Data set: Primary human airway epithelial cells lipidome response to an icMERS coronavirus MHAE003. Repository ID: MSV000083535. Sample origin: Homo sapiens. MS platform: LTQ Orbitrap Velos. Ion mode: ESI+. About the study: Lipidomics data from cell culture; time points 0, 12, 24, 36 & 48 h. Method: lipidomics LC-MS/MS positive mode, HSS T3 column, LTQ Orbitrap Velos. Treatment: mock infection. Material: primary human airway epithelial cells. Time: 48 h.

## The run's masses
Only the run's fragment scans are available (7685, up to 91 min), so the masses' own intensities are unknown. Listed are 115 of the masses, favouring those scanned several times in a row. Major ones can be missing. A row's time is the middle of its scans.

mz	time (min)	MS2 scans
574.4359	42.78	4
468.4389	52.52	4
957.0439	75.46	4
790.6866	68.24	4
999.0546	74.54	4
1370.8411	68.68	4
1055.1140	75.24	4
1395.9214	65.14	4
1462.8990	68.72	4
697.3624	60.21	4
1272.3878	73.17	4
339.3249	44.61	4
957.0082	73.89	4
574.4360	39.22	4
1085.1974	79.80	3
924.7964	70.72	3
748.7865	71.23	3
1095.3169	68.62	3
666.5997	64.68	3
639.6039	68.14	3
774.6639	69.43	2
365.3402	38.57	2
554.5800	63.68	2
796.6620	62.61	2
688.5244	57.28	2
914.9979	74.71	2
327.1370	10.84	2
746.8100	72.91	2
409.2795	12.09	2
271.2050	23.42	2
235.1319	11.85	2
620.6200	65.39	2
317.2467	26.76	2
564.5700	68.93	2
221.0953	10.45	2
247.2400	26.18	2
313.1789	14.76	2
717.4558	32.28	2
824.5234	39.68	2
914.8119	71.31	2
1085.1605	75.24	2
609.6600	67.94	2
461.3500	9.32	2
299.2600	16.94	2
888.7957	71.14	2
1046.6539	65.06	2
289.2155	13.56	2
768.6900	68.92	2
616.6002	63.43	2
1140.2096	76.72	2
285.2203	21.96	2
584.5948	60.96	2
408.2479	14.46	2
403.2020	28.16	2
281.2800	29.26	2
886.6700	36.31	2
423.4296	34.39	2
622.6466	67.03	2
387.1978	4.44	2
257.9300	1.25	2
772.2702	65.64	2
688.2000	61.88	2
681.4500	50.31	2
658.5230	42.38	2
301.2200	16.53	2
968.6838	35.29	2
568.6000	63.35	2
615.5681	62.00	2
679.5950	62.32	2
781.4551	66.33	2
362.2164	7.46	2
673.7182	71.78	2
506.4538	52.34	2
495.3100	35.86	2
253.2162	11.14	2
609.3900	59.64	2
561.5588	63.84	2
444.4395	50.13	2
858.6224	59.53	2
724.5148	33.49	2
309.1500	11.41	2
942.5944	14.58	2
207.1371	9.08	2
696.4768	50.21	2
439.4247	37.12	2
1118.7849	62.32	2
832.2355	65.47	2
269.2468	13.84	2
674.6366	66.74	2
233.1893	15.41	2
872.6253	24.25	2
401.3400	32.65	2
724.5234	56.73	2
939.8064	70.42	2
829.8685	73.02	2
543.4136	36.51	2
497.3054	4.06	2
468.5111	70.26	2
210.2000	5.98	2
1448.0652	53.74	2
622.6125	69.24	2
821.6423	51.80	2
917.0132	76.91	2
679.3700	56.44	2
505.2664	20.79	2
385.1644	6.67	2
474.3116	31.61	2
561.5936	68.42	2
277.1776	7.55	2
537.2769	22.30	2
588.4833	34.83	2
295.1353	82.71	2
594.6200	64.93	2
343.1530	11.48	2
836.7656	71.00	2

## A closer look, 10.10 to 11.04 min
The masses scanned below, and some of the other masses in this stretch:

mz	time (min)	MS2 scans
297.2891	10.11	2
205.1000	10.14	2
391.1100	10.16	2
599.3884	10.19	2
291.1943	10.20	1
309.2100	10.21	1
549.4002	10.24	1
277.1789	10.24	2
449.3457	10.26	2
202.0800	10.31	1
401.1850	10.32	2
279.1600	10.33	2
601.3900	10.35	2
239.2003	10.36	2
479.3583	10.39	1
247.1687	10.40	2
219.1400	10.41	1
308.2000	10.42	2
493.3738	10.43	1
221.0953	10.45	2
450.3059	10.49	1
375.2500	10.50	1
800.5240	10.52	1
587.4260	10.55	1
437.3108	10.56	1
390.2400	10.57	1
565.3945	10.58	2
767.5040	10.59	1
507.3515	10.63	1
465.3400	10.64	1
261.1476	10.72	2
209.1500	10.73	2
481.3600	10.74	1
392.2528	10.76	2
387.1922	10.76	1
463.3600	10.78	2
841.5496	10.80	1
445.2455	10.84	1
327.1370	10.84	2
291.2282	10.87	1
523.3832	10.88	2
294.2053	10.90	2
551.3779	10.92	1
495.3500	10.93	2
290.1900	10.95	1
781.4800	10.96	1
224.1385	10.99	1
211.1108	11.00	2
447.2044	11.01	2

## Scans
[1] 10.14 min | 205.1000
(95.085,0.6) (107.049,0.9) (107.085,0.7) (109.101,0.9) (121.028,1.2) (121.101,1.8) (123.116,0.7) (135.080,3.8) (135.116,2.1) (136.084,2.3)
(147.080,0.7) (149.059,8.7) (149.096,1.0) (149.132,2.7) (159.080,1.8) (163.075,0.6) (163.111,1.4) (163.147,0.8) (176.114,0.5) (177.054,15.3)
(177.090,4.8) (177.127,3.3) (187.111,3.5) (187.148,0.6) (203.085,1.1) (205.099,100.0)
Low-mass fragments fit 109.101 C8H13+.

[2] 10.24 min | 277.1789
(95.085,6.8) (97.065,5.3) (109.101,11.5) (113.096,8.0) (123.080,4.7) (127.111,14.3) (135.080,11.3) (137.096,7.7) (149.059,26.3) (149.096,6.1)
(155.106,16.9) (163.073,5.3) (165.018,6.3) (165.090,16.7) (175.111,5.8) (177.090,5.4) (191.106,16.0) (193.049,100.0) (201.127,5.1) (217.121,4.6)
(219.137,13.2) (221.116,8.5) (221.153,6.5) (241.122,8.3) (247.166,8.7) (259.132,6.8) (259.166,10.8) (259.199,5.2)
Ion C17H25O3+, likely [M+H]+ of C17H24O3; structure open. Estimated probability 0.75.
Assigned peaks:
- 95.085 C7H11+ (C10H14O3 lost)
- 97.065 C6H9O+ (C11H16O2 lost)
- 109.101 C8H13+ (C9H12O3 lost)
- 113.096 C7H13O+ (C10H12O2 lost)
- 123.080 C8H11O+ (C9H14O2 lost)
- 127.111 C8H15O+ (C9H10O2 lost)
- 135.080 C9H11O+ (C8H14O2 lost)
- 137.096 C9H13O+ (C8H12O2 lost)
- 149.059 C9H9O2+ (C8H16O lost)
- 149.096 C10H13O+ (C7H12O2 lost)
- 155.106 C9H15O2+ (C8H10O lost)
- 165.090 C10H13O2+ (C7H12O lost)
- 175.111 C12H15O+ (C5H10O2 lost)
- 177.090 C11H13O2+ (C6H12O lost)
- 191.106 C12H15O2+ (C5H10O lost)
- 201.127 C14H17O+ (C3H8O2 lost)
- 217.121 C14H17O2+ (C3H8O lost)
- 219.137 C14H19O2+ (C3H6O lost)
- 221.116 C13H17O3+ (C4H8 lost)
- 221.153 C14H21O2+ (C3H4O lost)

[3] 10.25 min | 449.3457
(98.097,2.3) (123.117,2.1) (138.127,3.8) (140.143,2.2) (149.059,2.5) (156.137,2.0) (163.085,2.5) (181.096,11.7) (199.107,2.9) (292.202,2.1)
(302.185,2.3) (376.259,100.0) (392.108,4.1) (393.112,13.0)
Ranked ion formulas (unconfirmed): C25H45N4O3+, score 0.08.

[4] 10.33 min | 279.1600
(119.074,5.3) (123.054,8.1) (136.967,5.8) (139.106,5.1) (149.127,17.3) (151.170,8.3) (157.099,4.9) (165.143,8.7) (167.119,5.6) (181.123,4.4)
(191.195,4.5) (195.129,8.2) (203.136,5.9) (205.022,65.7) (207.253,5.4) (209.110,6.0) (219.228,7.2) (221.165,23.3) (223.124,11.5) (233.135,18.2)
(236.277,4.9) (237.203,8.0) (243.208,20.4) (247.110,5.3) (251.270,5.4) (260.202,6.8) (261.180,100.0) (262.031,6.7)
Tentative composition C16H23O4+. This scan alone may not settle the call. Some main peaks are unassigned, so the spectrum may be mixed.

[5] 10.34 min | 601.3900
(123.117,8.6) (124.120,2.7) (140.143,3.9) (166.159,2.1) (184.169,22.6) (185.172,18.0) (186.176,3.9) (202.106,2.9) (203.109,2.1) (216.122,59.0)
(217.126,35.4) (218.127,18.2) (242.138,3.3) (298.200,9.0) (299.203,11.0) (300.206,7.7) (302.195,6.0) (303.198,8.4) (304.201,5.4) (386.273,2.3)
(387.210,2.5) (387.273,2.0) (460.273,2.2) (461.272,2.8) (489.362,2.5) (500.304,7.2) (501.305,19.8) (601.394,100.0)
Low-mass fragments fit 140.143 C9H18N+, 123.117 C9H15+.

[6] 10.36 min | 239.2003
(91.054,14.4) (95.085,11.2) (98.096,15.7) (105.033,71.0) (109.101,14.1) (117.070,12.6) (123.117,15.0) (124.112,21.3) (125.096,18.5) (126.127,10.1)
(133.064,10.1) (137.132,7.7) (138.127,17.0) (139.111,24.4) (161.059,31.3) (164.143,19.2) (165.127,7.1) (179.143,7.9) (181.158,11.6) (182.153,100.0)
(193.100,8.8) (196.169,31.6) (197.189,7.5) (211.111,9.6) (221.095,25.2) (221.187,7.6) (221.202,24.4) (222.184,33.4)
Ion C15H27O2+, likely [M+H]+ of C15H26O2; structure open.

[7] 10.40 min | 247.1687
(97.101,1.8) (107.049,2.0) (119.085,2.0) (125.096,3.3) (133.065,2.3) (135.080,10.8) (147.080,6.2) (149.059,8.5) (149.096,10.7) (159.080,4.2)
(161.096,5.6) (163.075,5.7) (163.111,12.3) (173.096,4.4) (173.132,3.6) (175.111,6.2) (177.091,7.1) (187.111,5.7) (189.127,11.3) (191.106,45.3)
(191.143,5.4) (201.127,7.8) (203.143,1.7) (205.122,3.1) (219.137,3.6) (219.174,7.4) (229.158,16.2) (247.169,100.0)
Ion C16H23O2+, likely [M+H]+ of C16H22O2; structure open. Estimated probability 0.74.
Assigned peaks:
- 97.101 C7H13+ (C9H10O2 lost)
- 107.049 C7H7O+ (C9H16O lost)
- 119.085 C9H11+ (C7H12O2 lost)
- 125.096 C8H13O+ (C8H10O lost)
- 133.065 C9H9O+ (C7H14O lost)
- 135.080 C9H11O+ (C7H12O lost)
- 147.080 C10H11O+ (C6H12O lost)
- 149.059 C9H9O2+ (C7H14 lost)
- 149.096 C10H13O+ (C6H10O lost)
- 159.080 C11H11O+ (C5H12O lost)
- 161.096 C11H13O+ (C5H10O lost)
- 163.075 C10H11O2+ (C6H12 lost)
- 163.111 C11H15O+ (C5H8O lost)
- 173.096 C12H13O+ (C4H10O lost)
- 173.132 C13H17+ (C3H6O2 lost)
- 175.111 C12H15O+ (C4H8O lost)
- 177.091 C11H13O2+ (C5H10 lost)
- 187.111 C13H15O+ (C3H8O lost)
- 189.127 C13H17O+ (C3H6O lost)
- 191.106 C12H15O2+ (C4H8 lost)
- 191.143 C13H19O+ (C3H4O lost)
- 201.127 C14H17O+ (C2H6O lost)
- 205.122 C13H17O2+ (C3H6 lost)
- 219.137 C14H19O2+ (C2H4 lost)
- 219.174 C15H23O+ (CO lost)
- 229.158 C16H21O+ (H2O lost)
- 247.169 C16H23O2+ (precursor)

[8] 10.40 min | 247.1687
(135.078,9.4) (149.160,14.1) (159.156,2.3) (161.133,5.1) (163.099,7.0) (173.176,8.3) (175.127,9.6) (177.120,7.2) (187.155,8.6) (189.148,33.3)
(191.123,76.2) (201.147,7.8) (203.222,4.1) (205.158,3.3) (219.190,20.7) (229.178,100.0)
Composition C16H23O2+; not identified further. This scan alone may not settle the call. Some main peaks are unassigned, so the spectrum may be mixed.

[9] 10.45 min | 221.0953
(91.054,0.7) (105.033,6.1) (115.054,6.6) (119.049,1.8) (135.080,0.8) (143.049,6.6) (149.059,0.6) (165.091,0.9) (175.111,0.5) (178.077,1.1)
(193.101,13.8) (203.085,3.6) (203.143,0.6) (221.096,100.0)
Composition C16H13O+; not identified further. Estimated probability 1.00.
Assigned peaks:
- 91.054 C7H7+ (C9H6O lost)
- 105.033 C7H5O+ (C9H8 lost)
- 115.054 C9H7+ (C7H6O lost)
- 119.049 C8H7O+ (C8H6 lost)
- 143.049 C10H7O+ (C6H6 lost)
- 193.101 C15H13+ (CO lost)
- 203.085 C16H11+ (H2O lost)
- 221.096 C16H13O+ (precursor)

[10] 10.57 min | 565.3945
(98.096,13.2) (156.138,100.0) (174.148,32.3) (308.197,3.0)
Low-mass fragments fit 98.096 C6H12N+. Ranked ion formulas (unconfirmed): C28H58N2O7P+, score 0.18; C30H53N4O6+, score 0.08.

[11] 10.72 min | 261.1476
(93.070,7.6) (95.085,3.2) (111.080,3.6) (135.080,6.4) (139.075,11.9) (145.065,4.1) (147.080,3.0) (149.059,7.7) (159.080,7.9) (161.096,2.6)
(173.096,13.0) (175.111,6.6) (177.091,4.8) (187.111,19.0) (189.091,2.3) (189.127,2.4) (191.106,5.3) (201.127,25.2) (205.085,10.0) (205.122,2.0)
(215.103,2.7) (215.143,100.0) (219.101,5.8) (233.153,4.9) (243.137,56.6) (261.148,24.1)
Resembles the [M+H-H2O]+ spectrum of parthenolide (C=C1C(=O)OC2C1CCC(C)=CCCC1(C)OC21, m/z 231.1380); the precursor differs by +CH2O. Ion formula C16H21O3+. Treat the relationship as a lead only.
Assigned peaks:
- 93.070 C7H9+ (C9H12O3 lost)
- 95.085 C7H11+ (C9H10O3 lost)
- 111.080 C7H11O+ (C9H10O2 lost)
- 135.080 C9H11O+ (C7H10O2 lost)
- 147.080 C10H11O+ (C6H10O2 lost)
- 149.059 C9H9O2+ (C7H12O lost)
- 159.080 C11H11O+ (C5H10O2 lost)
- 161.096 C11H13O+ (C5H8O2 lost)
- 173.096 C12H13O+ (C4H8O2 lost)
- 175.111 C12H15O+ (C4H6O2 lost)
- 177.091 C11H13O2+ (C5H8O lost)
- 187.111 C13H15O+ (C3H6O2 lost)
- 189.091 C12H13O2+ (C4H8O lost)
- 189.127 C13H17O+ (C3H4O2 lost)
- 191.106 C12H15O2+ (C4H6O lost)
- 201.127 C14H17O+ (C2H4O2 lost)
- 205.085 C12H13O3+ (C4H8 lost)
- 205.122 C13H17O2+ (C3H4O lost)
- 215.143 C15H19O+ (CH2O2 lost)
- 219.101 C13H15O3+ (C3H6 lost)
- 233.153 C15H21O2+ (CO lost)
- 243.137 C16H19O2+ (H2O lost)
- 261.148 C16H21O3+ (precursor)

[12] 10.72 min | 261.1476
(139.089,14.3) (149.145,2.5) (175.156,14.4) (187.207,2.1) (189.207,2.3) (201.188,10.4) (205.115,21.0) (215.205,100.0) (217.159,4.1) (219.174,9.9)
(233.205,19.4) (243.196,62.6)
Composition C16H21O3+; not identified further. This scan alone may not settle the call. Some main peaks are unassigned, so the spectrum may be mixed.

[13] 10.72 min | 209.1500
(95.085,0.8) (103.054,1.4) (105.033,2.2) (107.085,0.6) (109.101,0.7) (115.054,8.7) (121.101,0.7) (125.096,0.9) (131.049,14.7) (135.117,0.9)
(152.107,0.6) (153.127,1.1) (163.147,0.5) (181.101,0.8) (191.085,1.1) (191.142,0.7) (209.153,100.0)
Tentative composition C13H21O2+.

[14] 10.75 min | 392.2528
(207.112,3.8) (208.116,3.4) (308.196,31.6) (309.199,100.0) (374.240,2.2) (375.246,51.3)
Composition C21H34N3O4+; not identified further. This scan alone may not settle the call. Some main peaks are unassigned, so the spectrum may be mixed.

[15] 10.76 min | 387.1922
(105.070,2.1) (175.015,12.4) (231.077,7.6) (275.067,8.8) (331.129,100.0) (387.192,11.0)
Neutral losses: C4H8 to 331.129. Ranked ion formulas (unconfirmed): C19H32O6P+, score 0.24. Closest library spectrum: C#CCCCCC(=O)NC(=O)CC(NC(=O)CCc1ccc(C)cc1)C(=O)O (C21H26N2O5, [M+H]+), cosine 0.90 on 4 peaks; too weak to name it.

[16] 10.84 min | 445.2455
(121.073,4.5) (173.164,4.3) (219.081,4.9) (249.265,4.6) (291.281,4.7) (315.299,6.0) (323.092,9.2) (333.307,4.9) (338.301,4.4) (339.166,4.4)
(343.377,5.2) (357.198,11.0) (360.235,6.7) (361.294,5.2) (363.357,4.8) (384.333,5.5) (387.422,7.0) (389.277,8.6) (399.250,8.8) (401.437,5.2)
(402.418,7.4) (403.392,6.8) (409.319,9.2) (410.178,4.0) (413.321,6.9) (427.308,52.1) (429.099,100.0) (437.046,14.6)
Likely siloxane background ion. This scan alone may not settle the call. Estimated probability 0.89.

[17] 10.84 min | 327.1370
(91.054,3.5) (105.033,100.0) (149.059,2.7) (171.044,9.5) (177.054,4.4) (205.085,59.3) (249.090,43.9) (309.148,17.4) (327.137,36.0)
Ion C23H19O2+, likely [M+H]+ of C23H18O2; structure open. This scan alone may not settle the call. Estimated probability 0.74.
Possible structures for C23H18O2 [M+H]+ (probability):
- (2,5-diphenyl-2,3-dihydrofuran-4-yl)-phenylmethanone, O=C(C1=C(c2ccccc2)OC(c2ccccc2)C1)c1ccccc1 (0.07)
- (2-benzoyl-3-phenylcyclopropyl)-phenylmethanone, O=C(c1ccccc1)C1C(C(=O)c2ccccc2)C1c1ccccc1 (0.06)
- (1-benzoyl-2-phenylcyclopropyl)-phenylmethanone, O=C(c1ccccc1)C1(C(=O)c2ccccc2)CC1c1ccccc1 (0.04)
- something else (0.83)
Assigned peaks:
- 105.033 C7H5O+
- 171.044 C11H7O2+ (C12H12 lost)
- 249.090 C17H13O2+ (C6H6 lost)
- 327.137 C23H19O2+ (precursor)

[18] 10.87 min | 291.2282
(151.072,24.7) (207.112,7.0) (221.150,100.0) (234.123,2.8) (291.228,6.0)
Unassigned.

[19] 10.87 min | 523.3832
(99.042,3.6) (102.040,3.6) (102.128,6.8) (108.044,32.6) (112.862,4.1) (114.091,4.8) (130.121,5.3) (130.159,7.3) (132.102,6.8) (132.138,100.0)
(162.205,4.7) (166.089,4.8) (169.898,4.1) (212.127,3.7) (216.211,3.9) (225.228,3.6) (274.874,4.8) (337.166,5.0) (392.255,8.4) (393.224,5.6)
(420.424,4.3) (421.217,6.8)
Low-mass fragments fit 132.138 C7H18NO+, 130.159 C8H20N+, 102.128 C6H16N+.

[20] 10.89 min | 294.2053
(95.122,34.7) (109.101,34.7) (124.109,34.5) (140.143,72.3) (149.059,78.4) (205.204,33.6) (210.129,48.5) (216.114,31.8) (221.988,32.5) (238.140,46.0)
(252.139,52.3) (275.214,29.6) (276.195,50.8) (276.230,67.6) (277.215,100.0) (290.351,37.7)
Tentative composition C17H28NO3+.

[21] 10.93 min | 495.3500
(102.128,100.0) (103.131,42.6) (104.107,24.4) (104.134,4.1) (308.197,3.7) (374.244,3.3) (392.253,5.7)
Low-mass fragments fit 104.107 C5H14NO+, 102.128 C6H16N+.

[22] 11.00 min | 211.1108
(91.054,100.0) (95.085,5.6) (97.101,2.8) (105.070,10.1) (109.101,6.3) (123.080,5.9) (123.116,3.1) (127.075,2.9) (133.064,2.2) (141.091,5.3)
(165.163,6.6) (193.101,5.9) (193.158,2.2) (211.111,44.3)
Ion C15H15O+, likely [M+H]+ of C15H14O; structure open. Estimated probability 0.99. Likely class: Linear 1,3-diarylpropanoids.
Assigned peaks:
- 91.054 C7H7+ (C8H8O lost)
- 95.085 C7H11+ (C8H4O lost)
- 105.070 C8H9+ (C7H6O lost)
- 123.080 C8H11O+ (C7H4 lost)
- 193.101 C15H13+ (H2O lost)
- 211.111 C15H15O+ (precursor)

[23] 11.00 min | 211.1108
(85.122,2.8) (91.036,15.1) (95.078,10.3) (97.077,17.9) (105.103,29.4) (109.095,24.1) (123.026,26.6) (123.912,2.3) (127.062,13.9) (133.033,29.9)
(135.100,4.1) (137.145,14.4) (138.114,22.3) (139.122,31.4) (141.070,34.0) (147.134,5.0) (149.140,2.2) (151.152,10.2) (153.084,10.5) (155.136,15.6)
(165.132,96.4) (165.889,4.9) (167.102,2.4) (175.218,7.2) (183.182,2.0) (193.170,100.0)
Composition C15H15O+; not identified further. This scan alone may not settle the call. Some main peaks are unassigned, so the spectrum may be mixed.

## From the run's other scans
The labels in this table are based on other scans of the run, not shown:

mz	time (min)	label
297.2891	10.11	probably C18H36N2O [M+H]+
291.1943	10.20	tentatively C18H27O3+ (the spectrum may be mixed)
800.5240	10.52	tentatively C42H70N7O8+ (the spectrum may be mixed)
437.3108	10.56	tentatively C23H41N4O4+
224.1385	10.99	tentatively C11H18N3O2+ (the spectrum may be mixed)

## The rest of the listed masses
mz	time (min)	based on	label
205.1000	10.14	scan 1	no label
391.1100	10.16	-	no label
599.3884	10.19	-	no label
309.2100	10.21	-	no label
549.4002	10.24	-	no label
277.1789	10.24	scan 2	probably C17H24O3 [M+H]+
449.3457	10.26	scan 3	no label
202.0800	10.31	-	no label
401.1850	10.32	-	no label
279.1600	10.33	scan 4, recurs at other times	tentatively C16H23O4+ (the spectrum may be mixed) (perhaps background, or a peak's tail)
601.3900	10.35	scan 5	no label
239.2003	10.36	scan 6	probably C15H26O2 [M+H]+
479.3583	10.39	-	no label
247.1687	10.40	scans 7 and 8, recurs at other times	probably C16H22O2 [M+H]+ (perhaps background, or a peak's tail)
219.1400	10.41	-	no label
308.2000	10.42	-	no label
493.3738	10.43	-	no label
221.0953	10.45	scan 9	C16H13O+
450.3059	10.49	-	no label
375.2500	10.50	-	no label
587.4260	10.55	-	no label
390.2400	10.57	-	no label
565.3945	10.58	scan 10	no label
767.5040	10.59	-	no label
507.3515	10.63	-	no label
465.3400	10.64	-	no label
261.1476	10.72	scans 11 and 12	C16H21O3+
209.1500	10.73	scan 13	tentatively C13H21O2+
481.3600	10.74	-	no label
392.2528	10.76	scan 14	probably C21H34N3O4+ (the spectrum may be mixed)
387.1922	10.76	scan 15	no label
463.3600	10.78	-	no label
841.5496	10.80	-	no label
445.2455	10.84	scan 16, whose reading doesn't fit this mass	no label
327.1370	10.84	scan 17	probably C23H18O2 [M+H]+
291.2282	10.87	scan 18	no label
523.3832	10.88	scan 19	no label
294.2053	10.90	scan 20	tentatively C17H28NO3+
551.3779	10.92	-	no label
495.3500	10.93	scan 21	no label
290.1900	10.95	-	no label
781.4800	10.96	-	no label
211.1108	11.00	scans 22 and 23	probably C15H14O [M+H]+
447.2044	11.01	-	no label